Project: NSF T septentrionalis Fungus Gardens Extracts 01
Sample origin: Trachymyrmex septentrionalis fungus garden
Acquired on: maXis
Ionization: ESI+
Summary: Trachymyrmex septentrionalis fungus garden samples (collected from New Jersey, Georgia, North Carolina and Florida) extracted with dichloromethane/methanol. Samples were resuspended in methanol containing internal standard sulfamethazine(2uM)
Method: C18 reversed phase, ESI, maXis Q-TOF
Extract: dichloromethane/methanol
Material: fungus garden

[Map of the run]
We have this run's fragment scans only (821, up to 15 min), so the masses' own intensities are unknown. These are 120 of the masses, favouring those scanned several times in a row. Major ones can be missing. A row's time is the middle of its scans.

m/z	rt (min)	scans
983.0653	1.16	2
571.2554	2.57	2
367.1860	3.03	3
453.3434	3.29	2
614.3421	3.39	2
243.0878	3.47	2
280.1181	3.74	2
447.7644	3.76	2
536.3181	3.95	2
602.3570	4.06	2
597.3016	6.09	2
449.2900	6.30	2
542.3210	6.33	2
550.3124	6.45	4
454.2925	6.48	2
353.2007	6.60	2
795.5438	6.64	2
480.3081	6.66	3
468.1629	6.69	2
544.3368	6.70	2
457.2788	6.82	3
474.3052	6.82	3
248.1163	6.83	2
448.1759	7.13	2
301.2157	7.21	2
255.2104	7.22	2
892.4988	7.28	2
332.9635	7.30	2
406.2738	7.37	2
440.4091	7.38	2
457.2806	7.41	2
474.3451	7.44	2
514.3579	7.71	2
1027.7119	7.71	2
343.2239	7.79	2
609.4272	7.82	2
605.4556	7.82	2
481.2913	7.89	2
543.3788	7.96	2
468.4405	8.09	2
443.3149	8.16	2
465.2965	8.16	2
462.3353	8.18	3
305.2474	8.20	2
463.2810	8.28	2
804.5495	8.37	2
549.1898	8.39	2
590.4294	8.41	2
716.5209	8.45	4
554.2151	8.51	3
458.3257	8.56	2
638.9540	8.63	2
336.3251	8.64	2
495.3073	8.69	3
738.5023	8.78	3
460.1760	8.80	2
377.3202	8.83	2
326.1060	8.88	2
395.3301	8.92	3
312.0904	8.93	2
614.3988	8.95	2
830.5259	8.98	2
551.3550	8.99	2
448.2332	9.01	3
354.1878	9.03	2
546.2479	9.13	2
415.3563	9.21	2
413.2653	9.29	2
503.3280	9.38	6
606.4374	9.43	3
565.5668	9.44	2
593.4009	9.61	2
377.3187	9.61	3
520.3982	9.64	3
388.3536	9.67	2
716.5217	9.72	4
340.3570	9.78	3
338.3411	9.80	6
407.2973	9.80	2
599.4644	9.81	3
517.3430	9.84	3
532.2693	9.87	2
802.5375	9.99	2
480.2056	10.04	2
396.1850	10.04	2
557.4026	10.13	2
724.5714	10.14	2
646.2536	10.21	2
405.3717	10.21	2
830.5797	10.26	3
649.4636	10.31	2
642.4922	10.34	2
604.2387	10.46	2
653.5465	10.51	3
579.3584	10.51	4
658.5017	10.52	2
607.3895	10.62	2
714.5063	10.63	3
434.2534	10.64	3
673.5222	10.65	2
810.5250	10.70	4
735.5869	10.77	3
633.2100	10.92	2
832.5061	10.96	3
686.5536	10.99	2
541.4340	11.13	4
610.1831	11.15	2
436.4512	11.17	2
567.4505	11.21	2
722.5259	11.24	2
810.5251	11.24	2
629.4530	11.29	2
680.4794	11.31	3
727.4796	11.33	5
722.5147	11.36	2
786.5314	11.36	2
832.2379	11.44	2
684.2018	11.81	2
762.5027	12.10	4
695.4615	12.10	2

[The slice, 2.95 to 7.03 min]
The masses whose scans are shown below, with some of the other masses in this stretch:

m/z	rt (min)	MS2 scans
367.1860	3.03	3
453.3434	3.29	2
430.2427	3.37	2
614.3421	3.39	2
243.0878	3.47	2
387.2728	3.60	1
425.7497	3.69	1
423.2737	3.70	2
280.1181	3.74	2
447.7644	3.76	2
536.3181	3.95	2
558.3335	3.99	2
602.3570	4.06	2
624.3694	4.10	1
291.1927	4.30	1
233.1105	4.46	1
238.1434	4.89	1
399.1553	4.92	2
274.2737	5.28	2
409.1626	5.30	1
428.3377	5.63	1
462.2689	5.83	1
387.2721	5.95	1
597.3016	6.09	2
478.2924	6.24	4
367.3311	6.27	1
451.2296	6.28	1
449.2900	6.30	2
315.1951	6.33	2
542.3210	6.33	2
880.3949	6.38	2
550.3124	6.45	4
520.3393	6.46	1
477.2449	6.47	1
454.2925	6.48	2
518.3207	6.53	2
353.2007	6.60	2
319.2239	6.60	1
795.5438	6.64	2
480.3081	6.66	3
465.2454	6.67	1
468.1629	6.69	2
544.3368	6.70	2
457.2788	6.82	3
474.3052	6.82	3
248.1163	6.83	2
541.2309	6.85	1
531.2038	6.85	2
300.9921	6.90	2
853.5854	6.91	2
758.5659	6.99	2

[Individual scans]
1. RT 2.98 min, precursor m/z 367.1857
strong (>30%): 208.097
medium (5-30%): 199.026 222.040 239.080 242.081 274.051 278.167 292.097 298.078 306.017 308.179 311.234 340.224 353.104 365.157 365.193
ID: Ion formula probably C18H27N2O6+. This scan alone may not settle the call. (p = 0.71).
Fragment ions: 222.040 = C10H8NO5+; 208.097 = C11H14NO3+

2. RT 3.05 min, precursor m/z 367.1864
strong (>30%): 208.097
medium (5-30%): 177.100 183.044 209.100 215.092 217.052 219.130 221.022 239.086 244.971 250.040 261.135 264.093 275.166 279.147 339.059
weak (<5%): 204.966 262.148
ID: Ion formula probably C18H27N2O6+. This scan alone may not settle the call. (p = 0.71).
Fragment ions: 215.092 = C10H15O5+; 208.097 = C11H14NO3+; 183.044 = C12H7O2+

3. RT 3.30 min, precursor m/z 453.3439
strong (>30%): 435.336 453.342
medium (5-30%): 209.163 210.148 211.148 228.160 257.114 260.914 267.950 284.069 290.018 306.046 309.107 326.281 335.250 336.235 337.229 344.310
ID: Composition C24H45N4O4+; not identified further. This scan alone may not settle the call.

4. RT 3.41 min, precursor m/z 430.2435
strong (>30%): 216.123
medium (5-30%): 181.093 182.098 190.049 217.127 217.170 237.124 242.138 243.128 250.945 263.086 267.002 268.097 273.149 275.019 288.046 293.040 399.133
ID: [M+H]+ of C21H35NO8; best candidate, uncertain: COC(=O)CCC(=O)OCCN1C(C)(C)CC(OC(=O)CCC(=O)OC)CC1(C)C. This scan alone may not settle the call. (p = 0.63).
Fragment ions: 242.138 = C12H20NO4+; 216.123 = C10H18NO4+; 190.049 = C10H8NO3+
Structure candidates for C21H35NO8 [M+H]+, most likely first: COC(=O)CCC(=O)OCCN1C(C)(C)CC(OC(=O)CCC(=O)OC)CC1(C)C 0.63; not listed 0.37

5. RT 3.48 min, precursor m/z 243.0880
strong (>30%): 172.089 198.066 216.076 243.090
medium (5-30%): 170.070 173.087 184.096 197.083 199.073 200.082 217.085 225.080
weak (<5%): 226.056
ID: Neutral losses: HCN to 216.076, HNCO to 200.082, CH3NO to 198.066, CH2O2 to 197.083. No formula scored well. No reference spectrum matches.

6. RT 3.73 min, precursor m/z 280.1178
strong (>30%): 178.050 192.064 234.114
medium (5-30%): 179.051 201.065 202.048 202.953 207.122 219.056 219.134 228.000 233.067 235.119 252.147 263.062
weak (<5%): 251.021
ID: Composition C14H18NO5+; not identified further. This scan alone may not settle the call.

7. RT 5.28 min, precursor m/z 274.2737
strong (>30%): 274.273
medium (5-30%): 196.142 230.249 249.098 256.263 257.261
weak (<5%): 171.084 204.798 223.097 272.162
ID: Ion formula probably C16H36NO2+.

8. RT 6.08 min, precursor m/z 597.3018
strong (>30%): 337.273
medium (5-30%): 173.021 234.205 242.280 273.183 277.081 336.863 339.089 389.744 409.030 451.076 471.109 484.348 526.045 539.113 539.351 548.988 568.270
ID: Tentatively the lipid LPI 18:2 (C27H49O12P, [M+H]+). (p = 0.57).
Fragment ions: 337.273 = C21H37O3+; 173.021 = C3H10O6P+

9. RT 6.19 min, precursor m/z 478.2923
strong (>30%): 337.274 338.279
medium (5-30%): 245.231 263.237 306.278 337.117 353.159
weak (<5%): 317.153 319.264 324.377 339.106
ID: Fragments are those of a lysophosphatidylethanolamine. Mass fits LPE 18:2, C23H44NO7P, as [M+H]+. The chain is known only by its carbons and double bonds.
Fragment ions: 337.274 = C21H37O3+; 319.264 = C21H35O2+; 306.278 = C20H36NO+; 263.237 = C18H31O+

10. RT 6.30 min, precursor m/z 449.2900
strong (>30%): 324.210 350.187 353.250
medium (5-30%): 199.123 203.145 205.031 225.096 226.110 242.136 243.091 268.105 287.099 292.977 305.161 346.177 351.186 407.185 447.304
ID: Composition C27H37N4O2+; not identified further. This scan alone may not settle the call.

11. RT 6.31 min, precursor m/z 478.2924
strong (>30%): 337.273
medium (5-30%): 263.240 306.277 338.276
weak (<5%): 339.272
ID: Lipid: LPE 18:2 (C23H44NO7P, [M+H]+). The chain is known only by its carbons and double bonds.
Fragment ions: 337.273 = C21H37O3+; 306.277 = C20H36NO+

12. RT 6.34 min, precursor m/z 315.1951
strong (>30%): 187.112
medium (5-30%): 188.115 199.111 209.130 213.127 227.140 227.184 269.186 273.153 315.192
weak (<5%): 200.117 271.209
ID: Likely formula C20H26O3 ([M+H]+, ion C20H27O3+). This scan alone may not settle the call. (p = 0.81).
Fragment ions: 315.192 = C20H27O3+ precursor; 213.127 = C15H17O+; 199.111 = C14H15O+; 187.112 = C13H15O+
Structure candidates for C20H26O3 [M+H]+, most likely first: CC(C)c1ccc2c(c1)C(=O)CC1C(C)(C(=O)O)CCCC21C 0.36; 12-Oxograndiflorenic acid, C=C1CC23CCC4C(C)(C(=O)O)CCCC4(C)C2=CC(=O)C1C3 0.03; not listed 0.61

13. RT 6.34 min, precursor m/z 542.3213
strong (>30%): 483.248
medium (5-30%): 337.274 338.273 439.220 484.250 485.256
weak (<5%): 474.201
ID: Likely formula C26H50NO7P ([M+Na]+, ion C26H50NNaO7P+). (p = 0.91).
Fragment ions: 483.248 = C23H41NaO7P+ (C3H9N lost); 439.220 = C21H37NaO6P+; 337.274 = C21H37O3+

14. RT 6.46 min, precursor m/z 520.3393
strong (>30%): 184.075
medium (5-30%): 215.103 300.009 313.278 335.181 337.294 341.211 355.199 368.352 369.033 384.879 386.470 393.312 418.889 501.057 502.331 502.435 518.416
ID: Composition C26H51NO7P+; not identified further. (p = 0.97).
Fragment ions: 502.331 = C26H49NO6P+ (H2O lost); 393.312 = C21H46O4P+; 368.352 = C23H46NO2+; 341.211 = C18H32NO3P+•; 215.103 = C7H20O5P+; 184.075 = C12H10NO+

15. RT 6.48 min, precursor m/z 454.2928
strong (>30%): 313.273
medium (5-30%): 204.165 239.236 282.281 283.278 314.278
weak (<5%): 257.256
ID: Level 3: LPE 16:0 | C21H44NO7P | [M+H]+. Branching and the place of the chain on the backbone are not determined.
Fragment ions: 313.273 = C19H37O3+; 239.236 = C16H31O+

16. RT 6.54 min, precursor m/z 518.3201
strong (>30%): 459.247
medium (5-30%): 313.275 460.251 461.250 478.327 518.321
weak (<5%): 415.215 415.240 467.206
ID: Tentatively the lipid LPC 16:0 (C24H50NO7P, [M+Na]+). (p = 0.66).
Fragment ions: 518.321 = C24H50NNaO7P+ precursor; 459.247 = C21H41NaO7P+ (C3H9N lost); 313.275 = C19H37O3+

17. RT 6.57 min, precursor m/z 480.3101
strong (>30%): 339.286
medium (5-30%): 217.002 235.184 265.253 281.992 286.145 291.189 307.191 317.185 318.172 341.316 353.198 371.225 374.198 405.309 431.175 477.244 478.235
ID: Ion formula probably C23H47NO7P+. This scan alone may not settle the call.

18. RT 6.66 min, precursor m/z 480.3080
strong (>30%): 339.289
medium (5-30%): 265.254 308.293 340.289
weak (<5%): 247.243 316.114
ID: lysophosphatidylethanolamine; LPE 18:1; C23H46NO7P; [M+H]+. Double-bond position and branching are not determined.
Fragment ions: 339.289 = C21H39O3+; 265.254 = C18H33O+; 247.243 = C18H31+

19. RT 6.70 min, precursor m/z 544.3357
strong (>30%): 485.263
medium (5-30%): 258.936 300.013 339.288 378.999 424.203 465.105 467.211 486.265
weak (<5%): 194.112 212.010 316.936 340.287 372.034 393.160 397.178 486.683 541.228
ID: Likely the lipid LPC 18:1 (C26H52NO7P, [M+Na]+). (p = 0.74).
Fragment ions: 485.263 = C23H43NaO7P+ (C3H9N lost)

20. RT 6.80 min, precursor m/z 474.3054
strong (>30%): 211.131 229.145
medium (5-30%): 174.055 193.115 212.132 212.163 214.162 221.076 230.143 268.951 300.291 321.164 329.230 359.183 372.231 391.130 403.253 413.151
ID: Composition C24H44NO8+; not identified further. This scan alone may not settle the call.

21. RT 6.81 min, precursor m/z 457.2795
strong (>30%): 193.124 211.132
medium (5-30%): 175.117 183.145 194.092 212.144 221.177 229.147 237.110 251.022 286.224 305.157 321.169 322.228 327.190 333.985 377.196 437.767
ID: Composition C24H41O8+; not identified further. This scan alone may not settle the call.

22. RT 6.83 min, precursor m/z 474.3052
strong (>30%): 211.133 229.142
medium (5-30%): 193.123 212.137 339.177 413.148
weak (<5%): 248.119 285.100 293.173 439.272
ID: Likely formula C24H40O8 ([M+NH4]+, ion C24H44NO8+). (p = 0.98).
Fragment ions: 229.142 = C12H21O4+; 211.133 = C12H19O3+; 193.123 = C12H17O2+

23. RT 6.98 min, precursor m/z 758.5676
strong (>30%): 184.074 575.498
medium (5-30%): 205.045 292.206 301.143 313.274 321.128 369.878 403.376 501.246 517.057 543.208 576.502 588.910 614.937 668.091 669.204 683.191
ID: Fragments are those of a phosphatidylcholine. Mass fits PC 34:2, C42H80NO8P, as [M+H]+.
Fragment ions: 403.376 = C24H51O4+; 313.274 = C19H37O3+; 301.143 = C18H21O4+; 292.206 = C21H26N+

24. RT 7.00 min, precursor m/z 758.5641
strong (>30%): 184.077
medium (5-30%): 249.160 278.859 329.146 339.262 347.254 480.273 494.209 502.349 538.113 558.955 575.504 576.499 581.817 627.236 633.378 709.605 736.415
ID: Composition C42H81NO8P+; not identified further. This scan alone may not settle the call.

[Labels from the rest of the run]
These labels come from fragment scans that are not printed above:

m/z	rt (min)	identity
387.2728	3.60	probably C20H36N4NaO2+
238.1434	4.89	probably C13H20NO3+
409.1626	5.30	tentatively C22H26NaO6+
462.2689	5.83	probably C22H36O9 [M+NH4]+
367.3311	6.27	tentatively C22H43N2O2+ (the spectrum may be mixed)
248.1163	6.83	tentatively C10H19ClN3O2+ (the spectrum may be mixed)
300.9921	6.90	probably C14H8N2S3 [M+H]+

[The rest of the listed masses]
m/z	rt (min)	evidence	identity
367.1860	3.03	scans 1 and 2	tentatively C18H27N2O6+
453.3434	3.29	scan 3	probably C24H45N4O4+
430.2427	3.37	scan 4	tentatively COC(=O)CCC(=O)OCCN1C(C)(C)CC(OC(=O)CCC(=O)OC)CC1(C)C, C21H35NO8 [M+H]+, usually a lab contaminant
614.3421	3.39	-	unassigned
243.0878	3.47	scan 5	unassigned
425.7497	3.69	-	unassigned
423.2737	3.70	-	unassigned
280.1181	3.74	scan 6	probably C14H18NO5+
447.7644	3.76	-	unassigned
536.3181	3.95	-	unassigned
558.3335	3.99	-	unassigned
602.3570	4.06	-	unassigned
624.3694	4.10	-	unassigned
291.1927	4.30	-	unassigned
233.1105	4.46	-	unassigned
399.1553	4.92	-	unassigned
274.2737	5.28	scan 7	tentatively C16H36NO2+
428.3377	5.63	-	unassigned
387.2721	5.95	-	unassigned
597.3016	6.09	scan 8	tentatively LPI 18:2, C27H49O12P [M+H]+
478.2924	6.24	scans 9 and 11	LPE 18:2, C23H44NO7P [M+H]+
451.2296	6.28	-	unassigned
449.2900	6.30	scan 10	probably C27H37N4O2+
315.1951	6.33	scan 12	probably C20H26O3 [M+H]+
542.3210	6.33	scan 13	probably C26H50NO7P [M+Na]+
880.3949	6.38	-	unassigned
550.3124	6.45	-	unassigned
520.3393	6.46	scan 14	C26H51NO7P+
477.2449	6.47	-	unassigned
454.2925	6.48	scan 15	LPE 16:0, C21H44NO7P [M+H]+
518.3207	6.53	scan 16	tentatively LPC 16:0, C24H50NO7P [M+Na]+
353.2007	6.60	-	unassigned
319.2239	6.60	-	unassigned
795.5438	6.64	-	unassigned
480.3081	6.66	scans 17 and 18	LPE 18:1, C23H46NO7P [M+H]+
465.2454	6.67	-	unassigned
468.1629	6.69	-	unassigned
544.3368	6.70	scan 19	likely LPC 18:1, C26H52NO7P [M+Na]+
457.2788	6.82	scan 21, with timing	probably [M+H]+ of the molecule that gives 474.3052 (C24H40O8)
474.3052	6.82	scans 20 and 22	probably C24H40O8 [M+NH4]+
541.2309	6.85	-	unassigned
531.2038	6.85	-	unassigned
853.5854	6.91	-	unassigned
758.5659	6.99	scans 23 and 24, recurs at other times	PC 34:2, C42H80NO8P [M+H]+ (perhaps background, or a peak's tail)

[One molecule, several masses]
- At 6.82 min, 2 masses probably come from one molecule, C24H40O8: 474.3052 [M+NH4]+ and 457.2788 [M+H]+.